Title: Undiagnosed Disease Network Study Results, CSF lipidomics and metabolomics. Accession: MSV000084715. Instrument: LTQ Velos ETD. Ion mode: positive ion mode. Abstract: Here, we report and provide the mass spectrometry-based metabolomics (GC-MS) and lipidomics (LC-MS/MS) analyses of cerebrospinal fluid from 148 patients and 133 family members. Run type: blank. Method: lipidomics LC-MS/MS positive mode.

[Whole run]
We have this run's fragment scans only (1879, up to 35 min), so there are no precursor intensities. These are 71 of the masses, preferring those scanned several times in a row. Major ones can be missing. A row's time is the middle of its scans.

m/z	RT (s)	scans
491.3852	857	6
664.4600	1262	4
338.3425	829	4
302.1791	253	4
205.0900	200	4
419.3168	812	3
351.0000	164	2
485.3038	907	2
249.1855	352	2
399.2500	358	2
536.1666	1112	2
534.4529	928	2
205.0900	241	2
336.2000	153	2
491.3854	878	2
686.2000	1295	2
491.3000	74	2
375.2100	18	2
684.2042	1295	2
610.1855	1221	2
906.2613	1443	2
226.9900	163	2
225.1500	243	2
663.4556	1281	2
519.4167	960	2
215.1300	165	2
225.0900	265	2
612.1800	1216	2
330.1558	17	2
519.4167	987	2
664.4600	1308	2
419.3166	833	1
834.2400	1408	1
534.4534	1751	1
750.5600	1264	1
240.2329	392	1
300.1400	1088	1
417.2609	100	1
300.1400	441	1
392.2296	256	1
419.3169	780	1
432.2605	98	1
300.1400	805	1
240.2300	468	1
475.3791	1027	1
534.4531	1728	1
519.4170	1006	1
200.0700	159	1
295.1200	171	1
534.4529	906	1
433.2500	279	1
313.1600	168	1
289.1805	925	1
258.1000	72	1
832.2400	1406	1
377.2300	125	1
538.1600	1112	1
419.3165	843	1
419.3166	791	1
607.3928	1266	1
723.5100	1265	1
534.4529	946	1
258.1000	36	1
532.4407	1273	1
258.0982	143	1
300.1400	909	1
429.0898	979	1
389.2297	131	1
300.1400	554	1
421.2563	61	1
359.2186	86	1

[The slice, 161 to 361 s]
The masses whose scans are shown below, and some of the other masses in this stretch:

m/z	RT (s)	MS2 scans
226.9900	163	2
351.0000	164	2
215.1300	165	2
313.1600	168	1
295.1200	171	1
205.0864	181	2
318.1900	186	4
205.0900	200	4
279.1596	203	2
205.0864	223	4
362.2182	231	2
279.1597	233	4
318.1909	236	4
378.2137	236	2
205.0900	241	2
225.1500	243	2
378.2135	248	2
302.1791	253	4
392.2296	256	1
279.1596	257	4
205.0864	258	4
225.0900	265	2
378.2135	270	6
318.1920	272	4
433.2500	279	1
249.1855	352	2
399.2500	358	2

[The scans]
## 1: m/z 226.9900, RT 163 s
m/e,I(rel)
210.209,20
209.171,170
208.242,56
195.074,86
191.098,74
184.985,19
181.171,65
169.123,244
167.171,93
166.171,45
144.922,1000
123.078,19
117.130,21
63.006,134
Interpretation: Likely inorganic or metal-containing ion. This scan alone may not settle the call. Estimated probability 0.78.

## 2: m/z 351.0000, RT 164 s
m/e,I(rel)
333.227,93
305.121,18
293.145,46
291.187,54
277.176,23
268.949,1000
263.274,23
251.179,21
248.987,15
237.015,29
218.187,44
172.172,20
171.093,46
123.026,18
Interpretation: Reads as salt cluster ion (C8H12O8Na5+). This scan alone may not settle the call. Estimated probability 0.95.

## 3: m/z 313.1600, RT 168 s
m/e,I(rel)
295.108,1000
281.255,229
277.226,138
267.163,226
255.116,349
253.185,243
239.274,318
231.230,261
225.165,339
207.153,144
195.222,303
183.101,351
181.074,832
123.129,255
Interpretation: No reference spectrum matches. Formula: undetermined.

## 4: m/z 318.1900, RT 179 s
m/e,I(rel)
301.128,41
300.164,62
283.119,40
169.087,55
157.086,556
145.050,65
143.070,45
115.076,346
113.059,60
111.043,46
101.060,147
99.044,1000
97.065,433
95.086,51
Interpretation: Likely formula C15H24O6 ([M+NH4]+, ion C15H28NO6+). Estimated probability 0.92.
Assigned peaks:
- 95.086: C7H11+
- 97.065: C6H9O+
- 99.044: C5H7O2+
- 101.060: C5H9O2+
- 111.043: C6H7O2+
- 113.059: C6H9O2+
- 115.076: C6H11O2+
- 143.070: C7H11O3+ (loss of C8H17NO3)
- 145.050: C6H9O4+ (loss of C9H19NO2)
- 157.086: C8H13O3+ (loss of C7H15NO3)
- 169.087: C9H13O3+ (loss of C6H15NO3)

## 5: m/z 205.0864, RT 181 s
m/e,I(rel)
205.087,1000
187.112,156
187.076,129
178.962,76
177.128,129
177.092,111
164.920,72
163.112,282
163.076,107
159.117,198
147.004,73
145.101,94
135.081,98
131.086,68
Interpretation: Ion formula probably C12H13O3+.

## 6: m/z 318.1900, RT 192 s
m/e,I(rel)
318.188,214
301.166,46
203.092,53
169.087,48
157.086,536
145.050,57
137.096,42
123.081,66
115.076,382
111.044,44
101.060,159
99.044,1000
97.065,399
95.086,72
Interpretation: Likely formula C15H24O6 ([M+NH4]+, ion C15H28NO6+). Estimated probability 0.93.
Assigned peaks:
- 95.086: C7H11+
- 97.065: C6H9O+
- 99.044: C5H7O2+
- 101.060: C5H9O2+
- 111.044: C6H7O2+
- 115.076: C6H11O2+
- 123.081: C8H11O+ (loss of C7H17NO5)
- 137.096: C9H13O+ (loss of C6H15NO5)
- 145.050: C6H9O4+ (loss of C9H19NO2)
- 157.086: C8H13O3+ (loss of C7H15NO3)
- 169.087: C9H13O3+ (loss of C6H15NO3)
- 203.092: C9H15O5+ (loss of C6H13NO)
- 301.166: C15H25O6+ (loss of NH3)
- 318.188: precursor

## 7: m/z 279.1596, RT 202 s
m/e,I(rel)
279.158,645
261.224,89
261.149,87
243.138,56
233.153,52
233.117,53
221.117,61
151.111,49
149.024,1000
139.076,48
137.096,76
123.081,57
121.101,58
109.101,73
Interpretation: Likely formula C16H22O4 ([M+H]+, ion C16H23O4+). Estimated probability 0.95.
Assigned peaks:
- 109.101: C8H13+ (loss of C8H10O4)
- 121.101: C9H13+ (loss of C7H10O4)
- 123.081: C8H11O+ (loss of C8H12O3)
- 137.096: C9H13O+ (loss of C7H10O3)
- 139.076: C8H11O2+ (loss of C8H12O2)
- 149.024: C8H5O3+ (loss of C8H18O)
- 151.111: C10H15O+ (loss of C6H8O3)
- 221.117: C13H17O3+ (loss of C3H6O)
- 233.117: C14H17O3+ (loss of C2H6O)
- 233.153: C15H21O2+ (loss of CH2O2)
- 243.138: C16H19O2+ (loss of 2 H2O)
- 261.149: C16H21O3+ (loss of H2O)
- 279.158: precursor

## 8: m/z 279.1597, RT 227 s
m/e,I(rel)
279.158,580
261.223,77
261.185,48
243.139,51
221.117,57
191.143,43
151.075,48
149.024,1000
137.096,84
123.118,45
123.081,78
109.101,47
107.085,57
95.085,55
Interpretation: Likely formula C16H22O4 ([M+H]+, ion C16H23O4+). Estimated probability 1.00.
Possible structures for C16H22O4 [M+H]+ (probability):
- Dibutyl phthalate, CCCCOC(=O)c1ccccc1C(=O)OCCCC: 16%
- Diisobutyl phthalate, CC(C)COC(=O)c1ccccc1C(=O)OCC(C)C: 4%
- not listed: 80%
Assigned peaks:
- 95.085: C7H11+ (loss of C9H12O4)
- 107.085: C8H11+ (loss of C8H12O4)
- 109.101: C8H13+ (loss of C8H10O4)
- 123.081: C8H11O+ (loss of C8H12O3)
- 123.118: C9H15+ (loss of C7H8O4)
- 137.096: C9H13O+ (loss of C7H10O3)
- 149.024: C8H5O3+ (loss of C8H18O)
- 151.075: C9H11O2+ (loss of C7H12O2)
- 191.143: C13H19O+ (loss of C3H4O3)
- 221.117: C13H17O3+ (loss of C3H6O)
- 243.139: C16H19O2+ (loss of 2 H2O)
- 279.158: precursor

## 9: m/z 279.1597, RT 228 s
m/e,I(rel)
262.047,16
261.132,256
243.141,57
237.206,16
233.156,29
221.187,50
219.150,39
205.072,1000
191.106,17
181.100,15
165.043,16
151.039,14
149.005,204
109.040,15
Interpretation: Composition C16H23O4+; not identified further. This scan alone may not settle the call. Much of the strong signal is not assigned to this ion.

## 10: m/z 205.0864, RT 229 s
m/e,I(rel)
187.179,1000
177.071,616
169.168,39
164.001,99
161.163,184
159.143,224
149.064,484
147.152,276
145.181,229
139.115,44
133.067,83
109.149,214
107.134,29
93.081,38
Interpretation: Ion formula probably C12H13O3+. This scan alone may not settle the call. Much of the strong signal is not assigned to this ion.

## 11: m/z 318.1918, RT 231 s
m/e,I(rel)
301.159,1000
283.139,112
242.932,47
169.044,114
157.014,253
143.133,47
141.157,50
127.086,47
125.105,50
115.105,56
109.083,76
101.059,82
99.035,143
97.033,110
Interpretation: Composition C15H28NO6+; not identified further. This scan alone may not settle the call. Much of the strong signal is not assigned to this ion.

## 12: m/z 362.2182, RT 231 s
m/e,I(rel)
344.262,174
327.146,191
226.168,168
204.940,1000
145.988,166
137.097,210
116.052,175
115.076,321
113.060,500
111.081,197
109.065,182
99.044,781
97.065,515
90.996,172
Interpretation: Composition C17H32NO7+; not identified further. This scan alone may not settle the call.

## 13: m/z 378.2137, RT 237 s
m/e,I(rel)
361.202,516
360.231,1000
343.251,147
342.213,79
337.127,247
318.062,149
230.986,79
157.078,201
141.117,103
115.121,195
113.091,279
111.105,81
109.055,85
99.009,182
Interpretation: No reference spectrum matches. Formula: undetermined. Fragments with one fitting formula: 99.009 C4H3O3+.

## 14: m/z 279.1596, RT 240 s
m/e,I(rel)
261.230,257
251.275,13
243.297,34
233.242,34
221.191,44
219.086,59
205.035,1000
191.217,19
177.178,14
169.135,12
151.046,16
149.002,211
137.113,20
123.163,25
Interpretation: Composition C16H23O4+; not identified further. This scan alone may not settle the call. Much of the strong signal is not assigned to this ion.

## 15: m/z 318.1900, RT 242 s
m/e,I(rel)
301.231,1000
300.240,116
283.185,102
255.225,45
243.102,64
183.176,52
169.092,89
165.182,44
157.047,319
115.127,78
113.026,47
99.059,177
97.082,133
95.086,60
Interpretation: Composition C15H28NO6+; not identified further. This scan alone may not settle the call. Much of the strong signal is not assigned to this ion.

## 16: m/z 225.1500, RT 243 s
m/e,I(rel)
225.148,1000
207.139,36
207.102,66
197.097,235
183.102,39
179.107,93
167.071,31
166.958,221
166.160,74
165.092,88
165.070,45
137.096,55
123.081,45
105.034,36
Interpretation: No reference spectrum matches. Formula: undetermined. Losses from the precursor: H2O to 207.139, C3H6 to 183.102, C2H6O to 179.107.

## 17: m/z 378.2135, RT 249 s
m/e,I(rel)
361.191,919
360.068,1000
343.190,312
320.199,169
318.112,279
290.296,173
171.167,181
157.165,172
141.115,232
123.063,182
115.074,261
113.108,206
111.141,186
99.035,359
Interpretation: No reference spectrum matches. Formula: undetermined. Fragments with one fitting formula: 113.108 C6H13N2+.

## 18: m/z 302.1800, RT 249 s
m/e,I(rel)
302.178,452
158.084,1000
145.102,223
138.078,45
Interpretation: Likely formula C16H20FN5 ([M+H]+, ion C16H21FN5+). Estimated probability 0.71.
Possible structures for C16H20FN5 [M+H]+ (probability):
- Indaziflam, Cc1ccc2c(c1)C(Nc1nc(N)nc(C(C)F)n1)C(C)C2: 31%
- not listed: 69%
Assigned peaks:
- 138.078: C5H8N5+ (loss of C11H13F)
- 145.102: C11H13+ (loss of C5H8FN5)
- 158.084: C5H9FN5+ (loss of C11H12)
- 302.178: precursor

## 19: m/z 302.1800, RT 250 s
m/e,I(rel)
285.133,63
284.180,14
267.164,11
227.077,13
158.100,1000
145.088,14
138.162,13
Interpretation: Ion formula probably C16H21FN5+. This scan alone may not settle the call. Much of the strong signal is not assigned to this ion.

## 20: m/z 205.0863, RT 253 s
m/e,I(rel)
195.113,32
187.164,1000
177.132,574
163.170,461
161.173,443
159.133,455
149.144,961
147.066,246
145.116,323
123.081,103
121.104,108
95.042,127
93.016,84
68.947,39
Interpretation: Ion formula probably C12H13O3+. This scan alone may not settle the call. Much of the strong signal is not assigned to this ion.

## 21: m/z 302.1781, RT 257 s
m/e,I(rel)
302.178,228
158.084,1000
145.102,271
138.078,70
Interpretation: Likely formula C16H20FN5 ([M+H]+, ion C16H21FN5+). Estimated probability 0.71.
Possible structures for C16H20FN5 [M+H]+ (probability):
- Indaziflam, Cc1ccc2c(c1)C(Nc1nc(N)nc(C(C)F)n1)C(C)C2: 31%
- not listed: 69%
Assigned peaks:
- 138.078: C5H8N5+ (loss of C11H13F)
- 145.102: C11H13+ (loss of C5H8FN5)
- 158.084: C5H9FN5+ (loss of C11H12)
- 302.178: precursor

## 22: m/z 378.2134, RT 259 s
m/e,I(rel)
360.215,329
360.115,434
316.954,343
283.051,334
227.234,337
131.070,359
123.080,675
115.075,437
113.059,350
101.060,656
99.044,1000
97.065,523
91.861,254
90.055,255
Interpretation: Ion formula probably C17H32NO8+. The call may need more than this one scan. Estimated probability 0.62.
Assigned peaks:
- 97.065: C6H9O+
- 99.044: C5H7O2+
- 101.060: C5H9O2+
- 113.059: C6H9O2+
- 115.075: C6H11O2+
- 123.080: C8H11O+
- 131.070: C6H11O3+

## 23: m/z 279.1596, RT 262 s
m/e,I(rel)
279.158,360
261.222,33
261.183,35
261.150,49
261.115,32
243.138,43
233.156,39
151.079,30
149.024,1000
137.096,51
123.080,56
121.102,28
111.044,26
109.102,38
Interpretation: Likely formula C16H22O4 ([M+H]+, ion C16H23O4+). Estimated probability 0.94. Class: Benzene and substituted derivatives.
Assigned peaks:
- 123.080: C8H11O+ (loss of C8H12O3)
- 137.096: C9H13O+ (loss of C7H10O3)
- 149.024: C8H5O3+ (loss of C8H18O)
- 243.138: C16H19O2+ (loss of 2 H2O)
- 261.150: C16H21O3+ (loss of H2O)
- 279.158: precursor

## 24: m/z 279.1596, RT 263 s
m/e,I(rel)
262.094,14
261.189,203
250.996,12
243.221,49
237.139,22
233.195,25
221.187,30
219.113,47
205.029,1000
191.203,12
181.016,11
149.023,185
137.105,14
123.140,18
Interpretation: Composition C16H23O4+; not identified further. This scan alone may not settle the call. Much of the strong signal is not assigned to this ion.

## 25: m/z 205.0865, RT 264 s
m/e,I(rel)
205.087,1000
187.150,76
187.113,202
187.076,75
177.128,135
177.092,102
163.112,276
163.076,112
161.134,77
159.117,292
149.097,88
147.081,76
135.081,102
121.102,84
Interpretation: Ion formula probably C12H13O3+. This scan alone may not settle the call.

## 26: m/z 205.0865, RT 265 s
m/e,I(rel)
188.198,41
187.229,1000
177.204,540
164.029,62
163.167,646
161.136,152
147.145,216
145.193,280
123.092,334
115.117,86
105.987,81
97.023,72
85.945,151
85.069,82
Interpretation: Ion formula probably C12H13O3+. This scan alone may not settle the call. Much of the strong signal is not assigned to this ion.

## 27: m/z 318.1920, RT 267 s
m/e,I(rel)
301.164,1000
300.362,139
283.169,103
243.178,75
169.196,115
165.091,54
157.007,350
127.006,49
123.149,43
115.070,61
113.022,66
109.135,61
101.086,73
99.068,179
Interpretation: Likely formula C15H24O6 ([M+NH4]+, ion C15H28NO6+). This scan alone may not settle the call. Estimated probability 0.87.
Assigned peaks:
- 165.091: C10H13O2+
- 169.196: C12H25+ (loss of C3H3NO6)
- 301.164: C15H25O6+ (loss of NH3)

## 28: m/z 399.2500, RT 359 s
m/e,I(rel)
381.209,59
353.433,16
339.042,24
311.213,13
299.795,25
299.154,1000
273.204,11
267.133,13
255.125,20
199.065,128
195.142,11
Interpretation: Composition C18H40O7P+; not identified further. This scan alone may not settle the call. Much of the strong signal is not assigned to this ion.

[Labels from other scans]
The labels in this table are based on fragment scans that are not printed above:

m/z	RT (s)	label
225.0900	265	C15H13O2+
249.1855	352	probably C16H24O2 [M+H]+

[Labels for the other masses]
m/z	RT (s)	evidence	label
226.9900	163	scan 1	probably an inorganic or metal-containing ion
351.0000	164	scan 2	probably a salt cluster ion
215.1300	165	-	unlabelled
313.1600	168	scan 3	unlabelled
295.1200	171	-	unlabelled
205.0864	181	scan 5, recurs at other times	tentatively C12H13O3+ (perhaps background, or a peak's tail)
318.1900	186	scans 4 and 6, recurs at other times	probably C15H24O6 [M+NH4]+ (perhaps background, or a peak's tail)
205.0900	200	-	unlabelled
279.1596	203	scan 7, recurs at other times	probably C16H22O4 [M+H]+ (perhaps background, or a peak's tail)
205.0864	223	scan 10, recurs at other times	tentatively C12H13O3+ (the spectrum may be mixed) (perhaps background, or a peak's tail)
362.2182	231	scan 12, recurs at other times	probably C17H32NO7+ (perhaps background, or a peak's tail)
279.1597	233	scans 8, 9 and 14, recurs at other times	probably C16H22O4 [M+H]+ (perhaps background, or a peak's tail)
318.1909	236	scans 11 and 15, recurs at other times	probably C15H28NO6+ (the spectrum may be mixed) (perhaps background, or a peak's tail)
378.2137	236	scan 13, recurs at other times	unlabelled (perhaps background, or a peak's tail)
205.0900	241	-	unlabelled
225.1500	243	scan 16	unlabelled
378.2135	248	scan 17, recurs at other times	unlabelled (perhaps background, or a peak's tail)
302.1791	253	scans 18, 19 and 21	probably C16H20FN5 [M+H]+
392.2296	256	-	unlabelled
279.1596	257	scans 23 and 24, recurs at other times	probably C16H22O4 [M+H]+ (perhaps background, or a peak's tail)
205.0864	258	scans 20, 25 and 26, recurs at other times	tentatively C12H13O3+ (the spectrum may be mixed) (perhaps background, or a peak's tail)
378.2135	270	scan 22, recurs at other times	tentatively C17H32NO8+ (perhaps background, or a peak's tail)
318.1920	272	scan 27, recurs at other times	probably C15H24O6 [M+NH4]+ (perhaps background, or a peak's tail)
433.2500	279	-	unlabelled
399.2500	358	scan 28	probably C18H40O7P+ (the spectrum may be mixed)